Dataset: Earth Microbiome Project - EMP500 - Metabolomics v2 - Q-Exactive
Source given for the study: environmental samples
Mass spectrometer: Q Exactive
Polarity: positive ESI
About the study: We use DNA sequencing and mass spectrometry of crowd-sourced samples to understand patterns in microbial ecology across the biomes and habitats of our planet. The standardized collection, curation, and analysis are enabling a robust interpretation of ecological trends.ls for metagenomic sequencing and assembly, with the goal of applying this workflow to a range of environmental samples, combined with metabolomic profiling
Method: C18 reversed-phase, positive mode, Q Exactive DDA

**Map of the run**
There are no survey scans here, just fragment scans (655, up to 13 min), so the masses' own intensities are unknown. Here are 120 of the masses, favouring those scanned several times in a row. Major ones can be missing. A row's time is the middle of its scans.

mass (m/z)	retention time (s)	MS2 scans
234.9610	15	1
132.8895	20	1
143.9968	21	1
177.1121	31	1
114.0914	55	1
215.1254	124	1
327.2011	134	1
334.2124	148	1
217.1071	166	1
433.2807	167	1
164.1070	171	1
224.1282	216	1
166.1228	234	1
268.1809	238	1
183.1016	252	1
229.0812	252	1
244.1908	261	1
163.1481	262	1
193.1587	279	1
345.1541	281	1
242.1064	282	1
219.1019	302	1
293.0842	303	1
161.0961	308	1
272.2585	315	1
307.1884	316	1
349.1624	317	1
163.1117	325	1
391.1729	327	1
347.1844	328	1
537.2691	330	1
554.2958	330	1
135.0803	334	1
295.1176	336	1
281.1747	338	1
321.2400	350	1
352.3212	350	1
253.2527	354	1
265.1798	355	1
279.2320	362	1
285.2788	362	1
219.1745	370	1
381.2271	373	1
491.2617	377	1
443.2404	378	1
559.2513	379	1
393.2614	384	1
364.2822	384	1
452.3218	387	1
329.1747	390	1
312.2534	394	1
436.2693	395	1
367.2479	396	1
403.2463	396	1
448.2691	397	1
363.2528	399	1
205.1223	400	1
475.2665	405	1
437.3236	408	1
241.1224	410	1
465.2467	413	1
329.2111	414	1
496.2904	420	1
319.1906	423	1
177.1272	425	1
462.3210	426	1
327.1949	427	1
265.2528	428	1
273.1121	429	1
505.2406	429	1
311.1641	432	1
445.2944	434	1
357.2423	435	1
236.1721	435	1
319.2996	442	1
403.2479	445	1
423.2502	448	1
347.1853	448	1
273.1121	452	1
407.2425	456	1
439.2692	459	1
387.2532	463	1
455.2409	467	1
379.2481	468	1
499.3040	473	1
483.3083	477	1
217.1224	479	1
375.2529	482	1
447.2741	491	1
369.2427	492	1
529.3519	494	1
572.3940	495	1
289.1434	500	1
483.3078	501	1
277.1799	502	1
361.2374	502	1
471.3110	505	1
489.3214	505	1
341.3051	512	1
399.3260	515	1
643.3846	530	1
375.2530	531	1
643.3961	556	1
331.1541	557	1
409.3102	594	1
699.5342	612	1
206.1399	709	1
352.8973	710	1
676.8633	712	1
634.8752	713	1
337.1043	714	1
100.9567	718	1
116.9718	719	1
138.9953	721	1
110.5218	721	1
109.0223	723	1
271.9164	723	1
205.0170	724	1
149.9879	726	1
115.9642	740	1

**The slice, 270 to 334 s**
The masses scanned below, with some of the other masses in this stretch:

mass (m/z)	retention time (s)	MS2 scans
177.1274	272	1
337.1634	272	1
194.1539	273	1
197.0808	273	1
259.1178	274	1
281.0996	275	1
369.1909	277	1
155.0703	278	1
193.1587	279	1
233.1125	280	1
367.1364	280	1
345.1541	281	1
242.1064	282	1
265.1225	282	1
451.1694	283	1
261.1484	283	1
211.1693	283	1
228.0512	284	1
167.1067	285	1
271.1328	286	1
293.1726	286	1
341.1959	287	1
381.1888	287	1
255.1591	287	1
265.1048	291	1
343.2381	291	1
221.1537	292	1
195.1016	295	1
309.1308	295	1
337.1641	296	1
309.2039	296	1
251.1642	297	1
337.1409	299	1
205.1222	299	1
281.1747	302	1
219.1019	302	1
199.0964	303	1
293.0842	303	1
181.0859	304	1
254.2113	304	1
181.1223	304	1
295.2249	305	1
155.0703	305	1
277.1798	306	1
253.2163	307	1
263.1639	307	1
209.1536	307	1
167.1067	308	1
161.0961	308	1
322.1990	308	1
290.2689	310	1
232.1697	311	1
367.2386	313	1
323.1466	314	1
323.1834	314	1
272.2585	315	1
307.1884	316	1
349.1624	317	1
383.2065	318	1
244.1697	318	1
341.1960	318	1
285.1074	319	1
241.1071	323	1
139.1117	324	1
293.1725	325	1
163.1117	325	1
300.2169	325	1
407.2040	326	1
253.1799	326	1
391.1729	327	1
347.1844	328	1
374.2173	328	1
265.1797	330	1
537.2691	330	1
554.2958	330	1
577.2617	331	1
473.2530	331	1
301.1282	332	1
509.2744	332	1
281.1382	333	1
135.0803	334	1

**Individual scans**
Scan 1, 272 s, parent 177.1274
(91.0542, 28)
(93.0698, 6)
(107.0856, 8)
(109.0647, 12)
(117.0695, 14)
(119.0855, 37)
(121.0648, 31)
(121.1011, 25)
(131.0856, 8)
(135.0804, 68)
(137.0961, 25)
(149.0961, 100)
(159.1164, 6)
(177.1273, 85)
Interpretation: Composition C12H17O+; not identified further. (p = 1.00).
Fragment ions:
m/z 91.0542 C7H7+ loss of C5H10O
m/z 93.0698 C7H9+ loss of C5H8O
m/z 107.0856 C8H11+ loss of C4H6O
m/z 109.0647 C7H9O+ loss of C5H8
m/z 117.0695 C9H9+ loss of C3H8O
m/z 119.0855 C9H11+ loss of C3H6O
m/z 121.0648 C8H9O+ loss of C4H8
m/z 121.1011 C9H13+ loss of C3H4O
m/z 131.0856 C10H11+ loss of C2H6O
m/z 135.0804 C9H11O+ loss of C3H6
m/z 137.0961 C9H13O+ loss of C3H4
m/z 149.0961 C10H13O+ loss of C2H4
m/z 159.1164 C12H15+ loss of H2O
m/z 177.1273 C12H17O+ precursor

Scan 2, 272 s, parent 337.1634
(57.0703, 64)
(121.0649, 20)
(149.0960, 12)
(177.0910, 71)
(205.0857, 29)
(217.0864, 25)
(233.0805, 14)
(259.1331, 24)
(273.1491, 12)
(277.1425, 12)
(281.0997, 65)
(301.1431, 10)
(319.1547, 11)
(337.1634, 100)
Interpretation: Ion C18H25O6+, likely [M+H]+ of C18H24O6; structure open. (p = 0.85).
Fragment ions:
m/z 57.0703 C4H9+
m/z 121.0649 C8H9O+
m/z 149.0960 C10H13O+ loss of C8H12O5
m/z 177.0910 C11H13O2+ loss of C7H12O4
m/z 205.0857 C12H13O3+ loss of C6H12O3
m/z 217.0864 C13H13O3+ loss of C5H12O3
m/z 233.0805 C13H13O4+ loss of C5H12O2
m/z 259.1331 C16H19O3+ loss of C2H6O3
m/z 273.1491 C17H21O3+ loss of CH2O2 + H2O
m/z 277.1425 C16H21O4+ loss of C2H4O2
m/z 301.1431 C18H21O4+ loss of 2 H2O
m/z 319.1547 C18H23O5+ loss of H2O
m/z 337.1634 C18H25O6+ precursor

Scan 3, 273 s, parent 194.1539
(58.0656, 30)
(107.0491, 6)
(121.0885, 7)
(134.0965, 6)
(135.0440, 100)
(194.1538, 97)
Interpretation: Composition C12H20NO+; not identified further.

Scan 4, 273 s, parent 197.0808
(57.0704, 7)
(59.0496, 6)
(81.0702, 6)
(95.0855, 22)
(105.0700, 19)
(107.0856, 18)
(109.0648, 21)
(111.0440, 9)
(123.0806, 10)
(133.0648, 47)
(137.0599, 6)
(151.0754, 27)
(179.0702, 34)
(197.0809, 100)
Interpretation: Composition C10H13O4+; not identified further. (p = 1.00).
Fragment ions:
m/z 57.0704 C4H9+ loss of C6H4O4
m/z 59.0496 C3H7O+ loss of C7H6O3
m/z 81.0702 C6H9+ loss of C4H4O4
m/z 95.0855 C7H11+ loss of C3H2O4
m/z 105.0700 C8H9+ loss of C2H4O4
m/z 107.0856 C8H11+ loss of C2H2O4
m/z 109.0648 C7H9O+ loss of C3H4O3
m/z 111.0440 C6H7O2+ loss of C4H6O2
m/z 123.0806 C8H11O+ loss of C2H2O3
m/z 133.0648 C9H9O+ loss of CH2O2 + H2O
m/z 137.0599 C8H9O2+ loss of C2H4O2
m/z 151.0754 C9H11O2+ loss of CH2O2
m/z 179.0702 C10H11O3+ loss of H2O
m/z 197.0809 C10H13O4+ precursor

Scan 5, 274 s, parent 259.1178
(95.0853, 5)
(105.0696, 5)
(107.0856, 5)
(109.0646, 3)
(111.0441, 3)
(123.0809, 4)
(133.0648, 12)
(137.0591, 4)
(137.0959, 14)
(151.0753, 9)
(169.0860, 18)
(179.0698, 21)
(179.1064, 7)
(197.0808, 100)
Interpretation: Level 4: C12H18O6 | [M+H]+.
Fragment ions:
m/z 95.0853 C7H11+ loss of C5H8O6
m/z 105.0696 C8H9+ loss of C4H10O6
m/z 107.0856 C8H11+ loss of C4H8O6
m/z 123.0809 C8H11O+ loss of C4H8O5
m/z 133.0648 C9H9O+
m/z 137.0591 C8H9O2+ loss of C4H10O4
m/z 137.0959 C9H13O+ loss of C3H6O5
m/z 151.0753 C9H11O2+ loss of C3H8O4
m/z 169.0860 C9H13O3+ loss of C3H6O3
m/z 179.0698 C10H11O3+
m/z 179.1064 C11H15O2+ loss of CH4O4
m/z 197.0808 C10H13O4+ loss of C2H6O2

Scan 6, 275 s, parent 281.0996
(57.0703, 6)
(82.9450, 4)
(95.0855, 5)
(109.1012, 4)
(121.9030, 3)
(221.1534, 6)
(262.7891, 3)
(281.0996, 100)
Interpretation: Elutes with scan 5, and the two masses fit one molecule, C12H18O6, as [M+H]+ there and [M+Na]+ here. From this scan alone: Best ion formula, uncertain: C10H13N6O4+. The call may need more than this one scan.

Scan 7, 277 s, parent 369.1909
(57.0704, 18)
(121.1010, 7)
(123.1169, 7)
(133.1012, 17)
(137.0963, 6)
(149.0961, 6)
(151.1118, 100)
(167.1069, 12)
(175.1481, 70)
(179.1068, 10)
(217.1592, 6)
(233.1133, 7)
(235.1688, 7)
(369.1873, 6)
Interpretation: Ion C19H29O7+, likely [M+H]+ of C19H28O7; structure open. (p = 0.85).
Fragment ions:
m/z 57.0704 C4H9+
m/z 121.1010 C9H13+
m/z 123.1169 C9H15+
m/z 133.1012 C10H13+
m/z 137.0963 C9H13O+
m/z 149.0961 C10H13O+
m/z 151.1118 C10H15O+
m/z 167.1069 C10H15O2+
m/z 175.1481 C13H19+ loss of C6H10O7
m/z 179.1068 C11H15O2+ loss of C8H14O5
m/z 217.1592 C15H21O+ loss of C4H8O6
m/z 235.1688 C15H23O2+ loss of C4H6O5
m/z 369.1873 C19H29O7+ precursor

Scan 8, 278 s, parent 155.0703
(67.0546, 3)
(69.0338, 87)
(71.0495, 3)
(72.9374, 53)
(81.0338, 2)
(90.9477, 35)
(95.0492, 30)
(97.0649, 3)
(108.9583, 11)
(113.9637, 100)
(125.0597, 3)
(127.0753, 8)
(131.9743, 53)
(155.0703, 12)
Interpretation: Composition C8H11O3+; not identified further. A better scan would help confirm this. Some main peaks are unassigned, so the spectrum may be mixed.

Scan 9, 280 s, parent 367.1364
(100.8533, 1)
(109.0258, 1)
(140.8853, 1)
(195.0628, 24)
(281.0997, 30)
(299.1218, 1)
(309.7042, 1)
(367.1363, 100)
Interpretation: Composition C16H24NaO8+; not identified further. (p = 0.97).
Fragment ions:
m/z 195.0628 C8H12NaO4+ loss of C8H12O4
m/z 281.0997 C12H18NaO6+ loss of C4H6O2
m/z 367.1363 C16H24NaO8+ precursor

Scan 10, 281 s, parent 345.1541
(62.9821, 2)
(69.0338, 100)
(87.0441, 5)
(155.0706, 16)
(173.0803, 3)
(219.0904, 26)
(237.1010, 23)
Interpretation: Best ion formula, uncertain: C16H25O8+. (p = 0.81).
Fragment ions:
m/z 69.0338 C4H5O+
m/z 87.0441 C4H7O2+
m/z 155.0706 C8H11O3+ loss of C8H14O5

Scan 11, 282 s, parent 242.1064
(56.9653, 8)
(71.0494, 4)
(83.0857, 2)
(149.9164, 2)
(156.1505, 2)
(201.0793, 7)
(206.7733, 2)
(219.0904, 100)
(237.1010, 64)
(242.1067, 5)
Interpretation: Likely metal adduct ion. (p = 0.60)

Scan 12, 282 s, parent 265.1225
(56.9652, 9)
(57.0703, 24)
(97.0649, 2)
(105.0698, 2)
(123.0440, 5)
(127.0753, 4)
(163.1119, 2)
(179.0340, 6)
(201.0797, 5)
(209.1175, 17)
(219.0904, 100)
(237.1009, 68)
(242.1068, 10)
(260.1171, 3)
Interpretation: Best ion formula, uncertain: C18H17O2+. This ion alone may not settle the call. Some main peaks are unassigned, so the spectrum may be mixed.

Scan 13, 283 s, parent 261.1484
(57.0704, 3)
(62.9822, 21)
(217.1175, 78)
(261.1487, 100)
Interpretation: Composition C16H21O3+; not identified further. A better scan would help confirm this.

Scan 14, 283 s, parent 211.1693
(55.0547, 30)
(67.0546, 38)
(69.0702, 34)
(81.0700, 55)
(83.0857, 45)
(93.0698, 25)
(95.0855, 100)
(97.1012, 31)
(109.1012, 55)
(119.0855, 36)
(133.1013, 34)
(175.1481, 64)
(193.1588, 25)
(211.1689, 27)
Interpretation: Likely the lipid FA 13:1;O (C13H24O3, [M+H-H2O]+). (p = 0.74).
Fragment ions:
m/z 55.0547 C4H7+ loss of C9H16O2
m/z 67.0546 C5H7+ loss of C8H16O2
m/z 69.0702 C5H9+ loss of C8H14O2
m/z 81.0700 C6H9+ loss of C7H14O2
m/z 83.0857 C6H11+ loss of C7H12O2
m/z 93.0698 C7H9+ loss of C6H14O2
m/z 95.0855 C7H11+ loss of C6H12O2
m/z 97.1012 C7H13+ loss of C6H10O2
m/z 109.1012 C8H13+ loss of C5H10O2
m/z 133.1013 C10H13+
m/z 175.1481 C13H19+ loss of 2 H2O
m/z 193.1588 C13H21O+ loss of H2O
m/z 211.1689 C13H23O2+ precursor

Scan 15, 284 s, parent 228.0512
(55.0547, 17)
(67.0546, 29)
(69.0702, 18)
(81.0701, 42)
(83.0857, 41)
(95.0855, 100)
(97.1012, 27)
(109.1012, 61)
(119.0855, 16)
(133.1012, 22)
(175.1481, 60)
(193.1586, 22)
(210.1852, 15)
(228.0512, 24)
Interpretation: Small ions: 69.0702 C5H9+, 67.0546 C5H7+, 55.0547 C4H7+.

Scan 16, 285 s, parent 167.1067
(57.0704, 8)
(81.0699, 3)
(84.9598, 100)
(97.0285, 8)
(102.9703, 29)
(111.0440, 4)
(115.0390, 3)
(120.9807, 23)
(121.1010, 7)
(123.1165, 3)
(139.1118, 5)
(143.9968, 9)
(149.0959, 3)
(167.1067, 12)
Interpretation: Composition C10H15O2+; not identified further. Some main peaks are unassigned, so the spectrum may be mixed.

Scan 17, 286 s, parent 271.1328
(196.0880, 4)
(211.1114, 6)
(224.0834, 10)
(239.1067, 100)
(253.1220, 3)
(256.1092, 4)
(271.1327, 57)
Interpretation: Composition C17H19O3+; not identified further. (p = 1.00).
Fragment ions:
m/z 211.1114 C15H15O+ loss of C2H4O2
m/z 239.1067 C16H15O2+ loss of CH4O
m/z 271.1327 C17H19O3+ precursor

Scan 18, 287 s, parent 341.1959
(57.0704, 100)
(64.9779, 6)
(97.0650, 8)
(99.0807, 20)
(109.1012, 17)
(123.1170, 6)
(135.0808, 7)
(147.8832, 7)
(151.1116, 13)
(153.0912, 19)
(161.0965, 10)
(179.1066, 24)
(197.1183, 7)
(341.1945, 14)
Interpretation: Ion C18H29O6+, likely [M+H]+ of C18H28O6; structure open. (p = 0.75).
Fragment ions:
m/z 57.0704 C4H9+
m/z 97.0650 C6H9O+
m/z 99.0807 C6H11O+
m/z 109.1012 C8H13+
m/z 123.1170 C9H15+
m/z 135.0808 C9H11O+
m/z 151.1116 C10H15O+ loss of C8H14O5
m/z 153.0912 C9H13O2+ loss of C9H16O4
m/z 161.0965 C11H13O+ loss of C7H16O5
m/z 179.1066 C11H15O2+ loss of C7H14O4
m/z 341.1945 C18H29O6+ precursor

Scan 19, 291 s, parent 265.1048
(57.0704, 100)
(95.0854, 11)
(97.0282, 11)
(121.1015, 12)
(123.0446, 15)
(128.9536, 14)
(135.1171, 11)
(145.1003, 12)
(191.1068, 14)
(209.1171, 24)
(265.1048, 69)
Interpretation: Ion C12H18NaO5+, likely [M+Na]+ of C12H18O5; structure open. A better scan would help confirm this. (p = 0.72).
Fragment ions:
m/z 57.0704 C4H9+
m/z 95.0854 C7H11+ loss of C5H7NaO5
m/z 97.0282 C5H5O2+ loss of C7H13NaO3
m/z 121.1015 C9H13+ loss of C3H5NaO5
m/z 123.0446 C7H7O2+ loss of C5H11NaO3
m/z 135.1171 C10H15+ loss of C2H3NaO5
m/z 145.1003 C11H13+
m/z 191.1068 C12H15O2+
m/z 265.1048 C12H18NaO5+ precursor

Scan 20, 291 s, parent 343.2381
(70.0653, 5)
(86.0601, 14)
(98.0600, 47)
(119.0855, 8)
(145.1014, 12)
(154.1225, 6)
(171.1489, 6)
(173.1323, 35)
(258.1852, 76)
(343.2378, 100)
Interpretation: Best ion formula, uncertain: C21H31N2O2+. A better scan would help confirm this. (p = 0.83).
Fragment ions:
m/z 70.0653 C4H8N+
m/z 86.0601 C4H8NO+
m/z 98.0600 C5H8NO+
m/z 119.0855 C9H11+
m/z 145.1014 C11H13+ loss of C10H18N2O2
m/z 154.1225 C9H16NO+ loss of C12H15NO
m/z 171.1489 C9H19N2O+ loss of C12H12O
m/z 173.1323 C13H17+ loss of C8H14N2O2
m/z 258.1852 C17H24NO+ loss of C4H7NO
m/z 343.2378 C21H31N2O2+ precursor

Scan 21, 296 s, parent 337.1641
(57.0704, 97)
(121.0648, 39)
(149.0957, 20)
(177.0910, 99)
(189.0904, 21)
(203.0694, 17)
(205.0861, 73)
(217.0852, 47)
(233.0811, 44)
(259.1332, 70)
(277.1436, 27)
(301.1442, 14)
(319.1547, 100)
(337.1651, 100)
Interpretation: Ion C18H25O6+, likely [M+H]+ of C18H24O6; structure open. (p = 0.87).
Fragment ions:
m/z 57.0704 C4H9+
m/z 121.0648 C8H9O+
m/z 149.0957 C10H13O+ loss of C8H12O5
m/z 177.0910 C11H13O2+ loss of C7H12O4
m/z 189.0904 C12H13O2+ loss of C6H12O4
m/z 203.0694 C12H11O3+ loss of C6H14O3
m/z 205.0861 C12H13O3+ loss of C6H12O3
m/z 217.0852 C13H13O3+ loss of C5H12O3
m/z 233.0811 C13H13O4+ loss of C5H12O2
m/z 259.1332 C16H19O3+ loss of C2H6O3
m/z 277.1436 C16H21O4+ loss of C2H4O2
m/z 301.1442 C18H21O4+ loss of 2 H2O
m/z 319.1547 C18H23O5+ loss of H2O
m/z 337.1651 C18H25O6+ precursor

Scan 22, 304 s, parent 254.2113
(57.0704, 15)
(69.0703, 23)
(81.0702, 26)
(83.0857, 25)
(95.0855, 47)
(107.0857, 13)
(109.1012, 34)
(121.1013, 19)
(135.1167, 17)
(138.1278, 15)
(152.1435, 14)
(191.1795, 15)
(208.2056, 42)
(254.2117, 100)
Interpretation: Composition C15H28NO2+; not identified further. (p = 0.99).
Fragment ions:
m/z 57.0704 C4H9+ loss of C11H19NO2
m/z 69.0703 C5H9+ loss of C10H19NO2
m/z 81.0702 C6H9+ loss of C9H19NO2
m/z 83.0857 C6H11+ loss of C9H17NO2
m/z 95.0855 C7H11+ loss of C8H17NO2
m/z 107.0857 C8H11+ loss of C7H17NO2
m/z 109.1012 C8H13+ loss of C7H15NO2
m/z 121.1013 C9H13+ loss of C6H15NO2
m/z 135.1167 C10H15+ loss of C5H13NO2
m/z 138.1278 C9H16N+ loss of C6H12O2
m/z 152.1435 C10H18N+ loss of C5H10O2
m/z 191.1795 C14H23+ loss of CH5NO2
m/z 208.2056 C14H26N+ loss of CH2O2
m/z 254.2117 C15H28NO2+ precursor

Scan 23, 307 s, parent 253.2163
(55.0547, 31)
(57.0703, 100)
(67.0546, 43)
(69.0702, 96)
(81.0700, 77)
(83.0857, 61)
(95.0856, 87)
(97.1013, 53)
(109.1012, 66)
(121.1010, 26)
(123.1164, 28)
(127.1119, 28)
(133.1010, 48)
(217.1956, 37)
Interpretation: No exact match. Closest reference: 16-hydroxypalmitic acid, O=C(O)CCCCCCCCCCCCCCCO ([M+H-H2O]+ 255.2319), shifted by -2.0157 (-H2). Ion formula C16H29O2+. The formula is firmer than the structure.
Fragment ions:
m/z 55.0547 C4H7+ loss of C12H22O2
m/z 57.0703 C4H9+ loss of C12H20O2
m/z 67.0546 C5H7+ loss of C11H22O2
m/z 69.0702 C5H9+ loss of C11H20O2
m/z 81.0700 C6H9+ loss of C10H20O2
m/z 83.0857 C6H11+ loss of C10H18O2
m/z 95.0856 C7H11+ loss of C9H18O2
m/z 97.1013 C7H13+ loss of C9H16O2
m/z 109.1012 C8H13+ loss of C8H16O2
m/z 121.1010 C9H13+ loss of C7H16O2
m/z 123.1164 C9H15+ loss of C7H14O2
m/z 133.1010 C10H13+
m/z 217.1956 C16H25+ loss of 2 H2O

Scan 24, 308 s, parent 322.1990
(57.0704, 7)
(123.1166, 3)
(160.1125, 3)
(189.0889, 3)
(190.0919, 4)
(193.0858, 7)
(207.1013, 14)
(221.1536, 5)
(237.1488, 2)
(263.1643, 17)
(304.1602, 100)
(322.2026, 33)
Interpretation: Best ion formula, uncertain: C16H29NNaO4+. This ion alone may not settle the call.

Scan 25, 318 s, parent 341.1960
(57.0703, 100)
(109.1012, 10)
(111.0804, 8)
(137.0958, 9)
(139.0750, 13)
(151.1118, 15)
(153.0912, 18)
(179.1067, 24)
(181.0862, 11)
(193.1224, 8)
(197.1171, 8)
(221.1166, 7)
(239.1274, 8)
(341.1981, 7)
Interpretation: Composition C18H29O6+; not identified further. (p = 0.98).
Fragment ions:
m/z 57.0703 C4H9+
m/z 109.1012 C8H13+
m/z 111.0804 C7H11O+
m/z 137.0958 C9H13O+
m/z 139.0750 C8H11O2+
m/z 151.1118 C10H15O+ loss of C8H14O5
m/z 153.0912 C9H13O2+ loss of C9H16O4
m/z 179.1067 C11H15O2+ loss of C7H14O4
m/z 181.0862 C10H13O3+ loss of C8H16O3
m/z 193.1224 C12H17O2+ loss of C6H12O4
m/z 197.1171 C11H17O3+ loss of C7H12O3
m/z 221.1166 C13H17O3+ loss of C5H12O3
m/z 239.1274 C13H19O4+ loss of C5H10O2
m/z 341.1981 C18H29O6+ precursor

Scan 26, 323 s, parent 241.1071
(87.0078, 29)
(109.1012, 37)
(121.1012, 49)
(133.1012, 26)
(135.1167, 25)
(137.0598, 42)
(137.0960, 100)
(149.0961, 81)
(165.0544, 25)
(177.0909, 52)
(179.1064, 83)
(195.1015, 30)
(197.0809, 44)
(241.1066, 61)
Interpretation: Ion C12H17O5+, likely [M+H]+ of C12H16O5; structure open. (p = 0.86).
Fragment ions:
m/z 87.0078 C3H3O3+ loss of C9H14O2
m/z 109.1012 C8H13+ loss of C4H4O5
m/z 121.1012 C9H13+ loss of C3H4O5
m/z 133.1012 C10H13+ loss of C2H4O5
m/z 135.1167 C10H15+ loss of C2H2O5
m/z 137.0598 C8H9O2+ loss of C4H8O3
m/z 137.0960 C9H13O+ loss of C3H4O4
m/z 149.0961 C10H13O+ loss of C2H4O4
m/z 165.0544 C9H9O3+ loss of C3H8O2
m/z 177.0909 C11H13O2+ loss of CH2O2 + H2O
m/z 179.1064 C11H15O2+ loss of CH2O3
m/z 195.1015 C11H15O3+ loss of CH2O2
m/z 197.0809 C10H13O4+ loss of C2H4O
m/z 241.1066 C12H17O5+ precursor

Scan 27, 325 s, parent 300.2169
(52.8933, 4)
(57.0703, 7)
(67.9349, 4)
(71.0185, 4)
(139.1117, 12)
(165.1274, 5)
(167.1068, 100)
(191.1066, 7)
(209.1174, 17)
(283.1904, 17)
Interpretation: Ion C16H30NO4+, likely [M+NH4]+ of C16H26O4; structure open. (p = 0.98).
Fragment ions:
m/z 57.0703 C4H9+
m/z 139.1117 C9H15O+ loss of C7H15NO3
m/z 165.1274 C11H17O+ loss of C5H13NO3
m/z 167.1068 C10H15O2+ loss of C6H15NO2
m/z 283.1904 C16H27O4+ loss of NH3

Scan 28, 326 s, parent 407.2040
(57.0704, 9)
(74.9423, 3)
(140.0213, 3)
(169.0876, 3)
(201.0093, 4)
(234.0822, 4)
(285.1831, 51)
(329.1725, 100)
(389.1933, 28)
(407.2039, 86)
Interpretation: Best ion formula, uncertain: C20H32NaO7+. (p = 0.83).
Fragment ions:
m/z 57.0704 C4H9+
m/z 285.1831 C17H26NaO2+ loss of C3H6O5
m/z 329.1725 C18H26NaO4+ loss of C2H6O3
m/z 389.1933 C20H30NaO6+ loss of H2O
m/z 407.2039 C20H32NaO7+ precursor
Chance of each structure for C20H32O7 [M+Na]+:
Cinnzeylanol, CC1CCC2(O)C3(C)CC4(O)OC2(C1O)C1(O)C3(O)CC(O)(C(C)C)C41C: 0.28
not listed: 0.72

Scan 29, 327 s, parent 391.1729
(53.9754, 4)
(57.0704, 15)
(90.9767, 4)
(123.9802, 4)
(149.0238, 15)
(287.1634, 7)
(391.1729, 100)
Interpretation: Best ion formula, uncertain: C19H28NaO7+. (p = 0.68).
Fragment ions:
m/z 57.0704 C4H9+
m/z 149.0238 C8H5O3+
m/z 287.1634 C18H23O3+
m/z 391.1729 C19H28NaO7+ precursor

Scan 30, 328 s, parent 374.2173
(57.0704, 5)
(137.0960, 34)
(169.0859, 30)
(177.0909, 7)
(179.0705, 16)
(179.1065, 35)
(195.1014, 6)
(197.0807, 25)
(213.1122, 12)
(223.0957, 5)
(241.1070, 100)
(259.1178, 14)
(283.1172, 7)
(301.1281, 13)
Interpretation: Ion C18H32NO7+, likely [M+NH4]+ of C18H28O7; structure open. (p = 1.00).
Fragment ions:
m/z 57.0704 C4H9+
m/z 137.0960 C9H13O+
m/z 169.0859 C9H13O3+
m/z 177.0909 C11H13O2+
m/z 179.0705 C10H11O3+
m/z 179.1065 C11H15O2+ loss of C7H17NO5
m/z 195.1014 C11H15O3+ loss of C7H17NO4
m/z 197.0807 C10H13O4+ loss of C8H19NO3
m/z 213.1122 C11H17O4+ loss of C7H15NO3
m/z 241.1070 C12H17O5+ loss of C6H15NO2
m/z 259.1178 C12H19O6+ loss of C6H13NO
m/z 301.1281 C14H21O7+ loss of C4H11N

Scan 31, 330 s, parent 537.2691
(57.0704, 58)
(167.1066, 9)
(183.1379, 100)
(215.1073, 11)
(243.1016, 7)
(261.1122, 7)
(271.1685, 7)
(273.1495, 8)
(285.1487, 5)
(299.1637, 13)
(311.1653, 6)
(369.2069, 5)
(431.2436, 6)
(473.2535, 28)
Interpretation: Ion C28H41O10+, likely [M+H]+ of C28H40O10; structure open. (p = 0.84).
Fragment ions:
m/z 57.0704 C4H9+
m/z 167.1066 C10H15O2+
m/z 183.1379 C11H19O2+
m/z 215.1073 C14H15O2+
m/z 243.1016 C15H15O3+
m/z 261.1122 C15H17O4+
m/z 271.1685 C18H23O2+
m/z 273.1495 C17H21O3+
m/z 285.1487 C18H21O3+
m/z 299.1637 C19H23O3+
m/z 311.1653 C20H23O3+
m/z 369.2069 C23H29O4+ loss of C5H12O6
m/z 431.2436 C25H35O6+ loss of C3H6O4
m/z 473.2535 C27H37O7+ loss of CH2O2 + H2O

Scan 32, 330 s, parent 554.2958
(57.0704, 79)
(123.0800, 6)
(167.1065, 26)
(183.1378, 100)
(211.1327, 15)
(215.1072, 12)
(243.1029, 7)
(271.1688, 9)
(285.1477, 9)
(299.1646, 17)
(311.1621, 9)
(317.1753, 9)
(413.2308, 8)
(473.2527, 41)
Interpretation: Appears at about the same time as scan 31, and together they fit one molecule, C28H40O10, as [M+H]+ there and [M+NH4]+ here. So this ion is probably C28H44NO10+.
Fragment ions:
m/z 57.0704 C4H9+
m/z 123.0800 C8H11O+
m/z 167.1065 C10H15O2+
m/z 183.1378 C11H19O2+
m/z 211.1327 C12H19O3+
m/z 215.1072 C14H15O2+
m/z 271.1688 C18H23O2+
m/z 285.1477 C18H21O3+
m/z 299.1646 C19H23O3+
m/z 317.1753 C19H25O4+
m/z 473.2527 C27H37O7+

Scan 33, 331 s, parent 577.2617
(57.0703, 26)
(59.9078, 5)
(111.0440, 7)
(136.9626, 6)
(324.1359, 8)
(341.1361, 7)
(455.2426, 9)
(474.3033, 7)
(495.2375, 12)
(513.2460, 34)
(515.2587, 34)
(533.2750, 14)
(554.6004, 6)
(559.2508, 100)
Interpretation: Ion C28H42NaO11+, likely [M+Na]+ of C28H42O11; structure open. (p = 0.84).
Fragment ions:
m/z 57.0703 C4H9+
m/z 111.0440 C6H7O2+
m/z 341.1361 C18H22NaO5+
m/z 455.2426 C27H35O6+
m/z 513.2460 C27H38NaO8+ loss of CH2O2 + H2O
m/z 559.2508 C28H40NaO10+ loss of H2O

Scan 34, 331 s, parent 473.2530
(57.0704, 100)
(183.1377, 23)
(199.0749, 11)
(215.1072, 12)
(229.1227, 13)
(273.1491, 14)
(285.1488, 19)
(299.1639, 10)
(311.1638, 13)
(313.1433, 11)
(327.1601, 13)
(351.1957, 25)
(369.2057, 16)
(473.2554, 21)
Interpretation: Best ion formula, uncertain: C27H37O7+. (p = 0.84).
Fragment ions:
m/z 57.0704 C4H9+
m/z 183.1377 C11H19O2+
m/z 199.0749 C13H11O2+
m/z 215.1072 C14H15O2+
m/z 229.1227 C15H17O2+
m/z 273.1491 C17H21O3+
m/z 285.1488 C18H21O3+ loss of C9H16O4
m/z 299.1639 C19H23O3+ loss of C8H14O4
m/z 311.1638 C20H23O3+ loss of C7H14O4
m/z 313.1433 C19H21O4+ loss of C8H16O3
m/z 327.1601 C20H23O4+ loss of C7H14O3
m/z 351.1957 C23H27O3+ loss of C4H10O4
m/z 369.2057 C23H29O4+ loss of C4H8O3
m/z 473.2554 C27H37O7+ precursor

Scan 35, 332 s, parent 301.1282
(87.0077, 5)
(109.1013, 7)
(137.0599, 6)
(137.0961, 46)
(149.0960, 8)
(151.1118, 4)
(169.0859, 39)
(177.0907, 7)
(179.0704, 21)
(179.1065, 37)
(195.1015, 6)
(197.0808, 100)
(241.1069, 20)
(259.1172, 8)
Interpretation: Ion C14H21O7+, likely [M+H]+ of C14H20O7; structure open. (p = 0.88).
Fragment ions:
m/z 87.0077 C3H3O3+
m/z 109.1013 C8H13+ loss of C6H8O7
m/z 137.0599 C8H9O2+ loss of C6H12O5
m/z 137.0961 C9H13O+ loss of C5H8O6
m/z 149.0960 C10H13O+ loss of C4H8O6
m/z 169.0859 C9H13O3+ loss of C5H8O4
m/z 177.0907 C11H13O2+ loss of C3H8O5
m/z 179.0704 C10H11O3+ loss of C4H10O4
m/z 179.1065 C11H15O2+ loss of C3H6O5
m/z 195.1015 C11H15O3+ loss of C3H6O4
m/z 197.0808 C10H13O4+ loss of C4H8O3
m/z 241.1069 C12H17O5+ loss of C2H4O2
m/z 259.1172 C12H19O6+ loss of C2H2O

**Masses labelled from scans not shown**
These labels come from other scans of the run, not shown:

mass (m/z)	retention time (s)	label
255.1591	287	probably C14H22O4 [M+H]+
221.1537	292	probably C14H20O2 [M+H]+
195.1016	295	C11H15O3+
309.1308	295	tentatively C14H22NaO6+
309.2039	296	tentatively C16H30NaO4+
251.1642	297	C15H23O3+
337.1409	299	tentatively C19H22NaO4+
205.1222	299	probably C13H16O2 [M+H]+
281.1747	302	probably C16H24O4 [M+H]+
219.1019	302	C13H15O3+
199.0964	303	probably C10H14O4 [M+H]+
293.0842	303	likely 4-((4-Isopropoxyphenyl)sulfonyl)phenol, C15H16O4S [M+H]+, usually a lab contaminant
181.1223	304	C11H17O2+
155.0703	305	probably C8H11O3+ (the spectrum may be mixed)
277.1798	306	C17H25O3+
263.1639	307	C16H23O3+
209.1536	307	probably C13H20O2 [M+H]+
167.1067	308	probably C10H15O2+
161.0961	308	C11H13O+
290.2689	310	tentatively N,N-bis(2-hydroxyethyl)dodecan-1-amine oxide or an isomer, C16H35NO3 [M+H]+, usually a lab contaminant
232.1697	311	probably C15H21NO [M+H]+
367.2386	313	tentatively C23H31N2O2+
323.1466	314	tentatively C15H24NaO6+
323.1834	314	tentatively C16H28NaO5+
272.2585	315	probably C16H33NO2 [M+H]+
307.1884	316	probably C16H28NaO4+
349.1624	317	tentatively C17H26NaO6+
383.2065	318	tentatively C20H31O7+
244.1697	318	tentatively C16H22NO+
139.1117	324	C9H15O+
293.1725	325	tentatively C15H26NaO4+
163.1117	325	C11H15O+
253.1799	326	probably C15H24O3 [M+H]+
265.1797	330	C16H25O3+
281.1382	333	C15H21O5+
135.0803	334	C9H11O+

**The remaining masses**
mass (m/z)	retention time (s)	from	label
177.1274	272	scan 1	C12H17O+
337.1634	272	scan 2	probably C18H24O6 [M+H]+
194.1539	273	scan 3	probably C12H20NO+
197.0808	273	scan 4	C10H13O4+
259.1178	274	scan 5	probably C12H18O6 [M+H]+
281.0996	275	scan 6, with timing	tentatively C10H13N6O4+, though it may just be [M+Na]+ of the molecule that gives 259.1178 (C12H18O6)
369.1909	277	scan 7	probably C19H28O7 [M+H]+
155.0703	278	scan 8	probably C8H11O3+ (the spectrum may be mixed)
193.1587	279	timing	probably [M+H-2H2O]+ of the molecule that gives 211.1693 (likely FA 13:1;O)
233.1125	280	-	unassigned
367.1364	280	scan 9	C16H24NaO8+
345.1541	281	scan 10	tentatively C16H25O8+
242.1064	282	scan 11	probably a metal adduct ion
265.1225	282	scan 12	tentatively C18H17O2+ (the spectrum may be mixed)
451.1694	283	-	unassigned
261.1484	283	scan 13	probably C16H21O3+
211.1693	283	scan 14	likely FA 13:1;O, C13H24O3 [M+H-H2O]+
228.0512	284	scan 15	unassigned
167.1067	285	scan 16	probably C10H15O2+ (the spectrum may be mixed)
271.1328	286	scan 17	C17H19O3+
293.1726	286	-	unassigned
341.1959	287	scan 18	probably C18H28O6 [M+H]+
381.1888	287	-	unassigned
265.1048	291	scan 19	probably C12H18O5 [M+Na]+
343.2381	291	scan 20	tentatively C21H31N2O2+
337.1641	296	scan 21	probably C18H24O6 [M+H]+
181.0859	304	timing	probably [M+H-H2O]+ of the molecule that gives 199.0964 (C10H14O4)
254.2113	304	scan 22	C15H28NO2+
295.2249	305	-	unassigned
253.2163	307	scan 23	C16H29O2+
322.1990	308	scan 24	tentatively C16H29NNaO4+
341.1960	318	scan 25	C18H29O6+
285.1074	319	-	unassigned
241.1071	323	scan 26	probably C12H16O5 [M+H]+
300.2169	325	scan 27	probably C16H26O4 [M+NH4]+
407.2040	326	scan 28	tentatively C20H32NaO7+
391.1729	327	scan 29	tentatively C19H28NaO7+
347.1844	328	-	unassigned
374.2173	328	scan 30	probably C18H28O7 [M+NH4]+
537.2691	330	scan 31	probably C28H40O10 [M+H]+
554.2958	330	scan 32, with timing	probably [M+NH4]+ of the molecule that gives 537.2691 (C28H40O10)
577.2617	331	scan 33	probably C28H42O11 [M+Na]+
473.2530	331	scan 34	tentatively C27H37O7+
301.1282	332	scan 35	probably C14H20O7 [M+H]+
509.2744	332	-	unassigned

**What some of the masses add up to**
- At 283 s, 2 masses probably come from one molecule, likely FA 13:1;O (C13H24O3): 211.1693 [M+H-H2O]+ and 193.1587 [M+H-2H2O]+.
- At 303 s, 2 masses probably come from one molecule, C10H14O4: 199.0964 [M+H]+ and 181.0859 [M+H-H2O]+.
- At 330 s, 2 masses probably come from one molecule, C28H40O10: 537.2691 [M+H]+ and 554.2958 [M+NH4]+.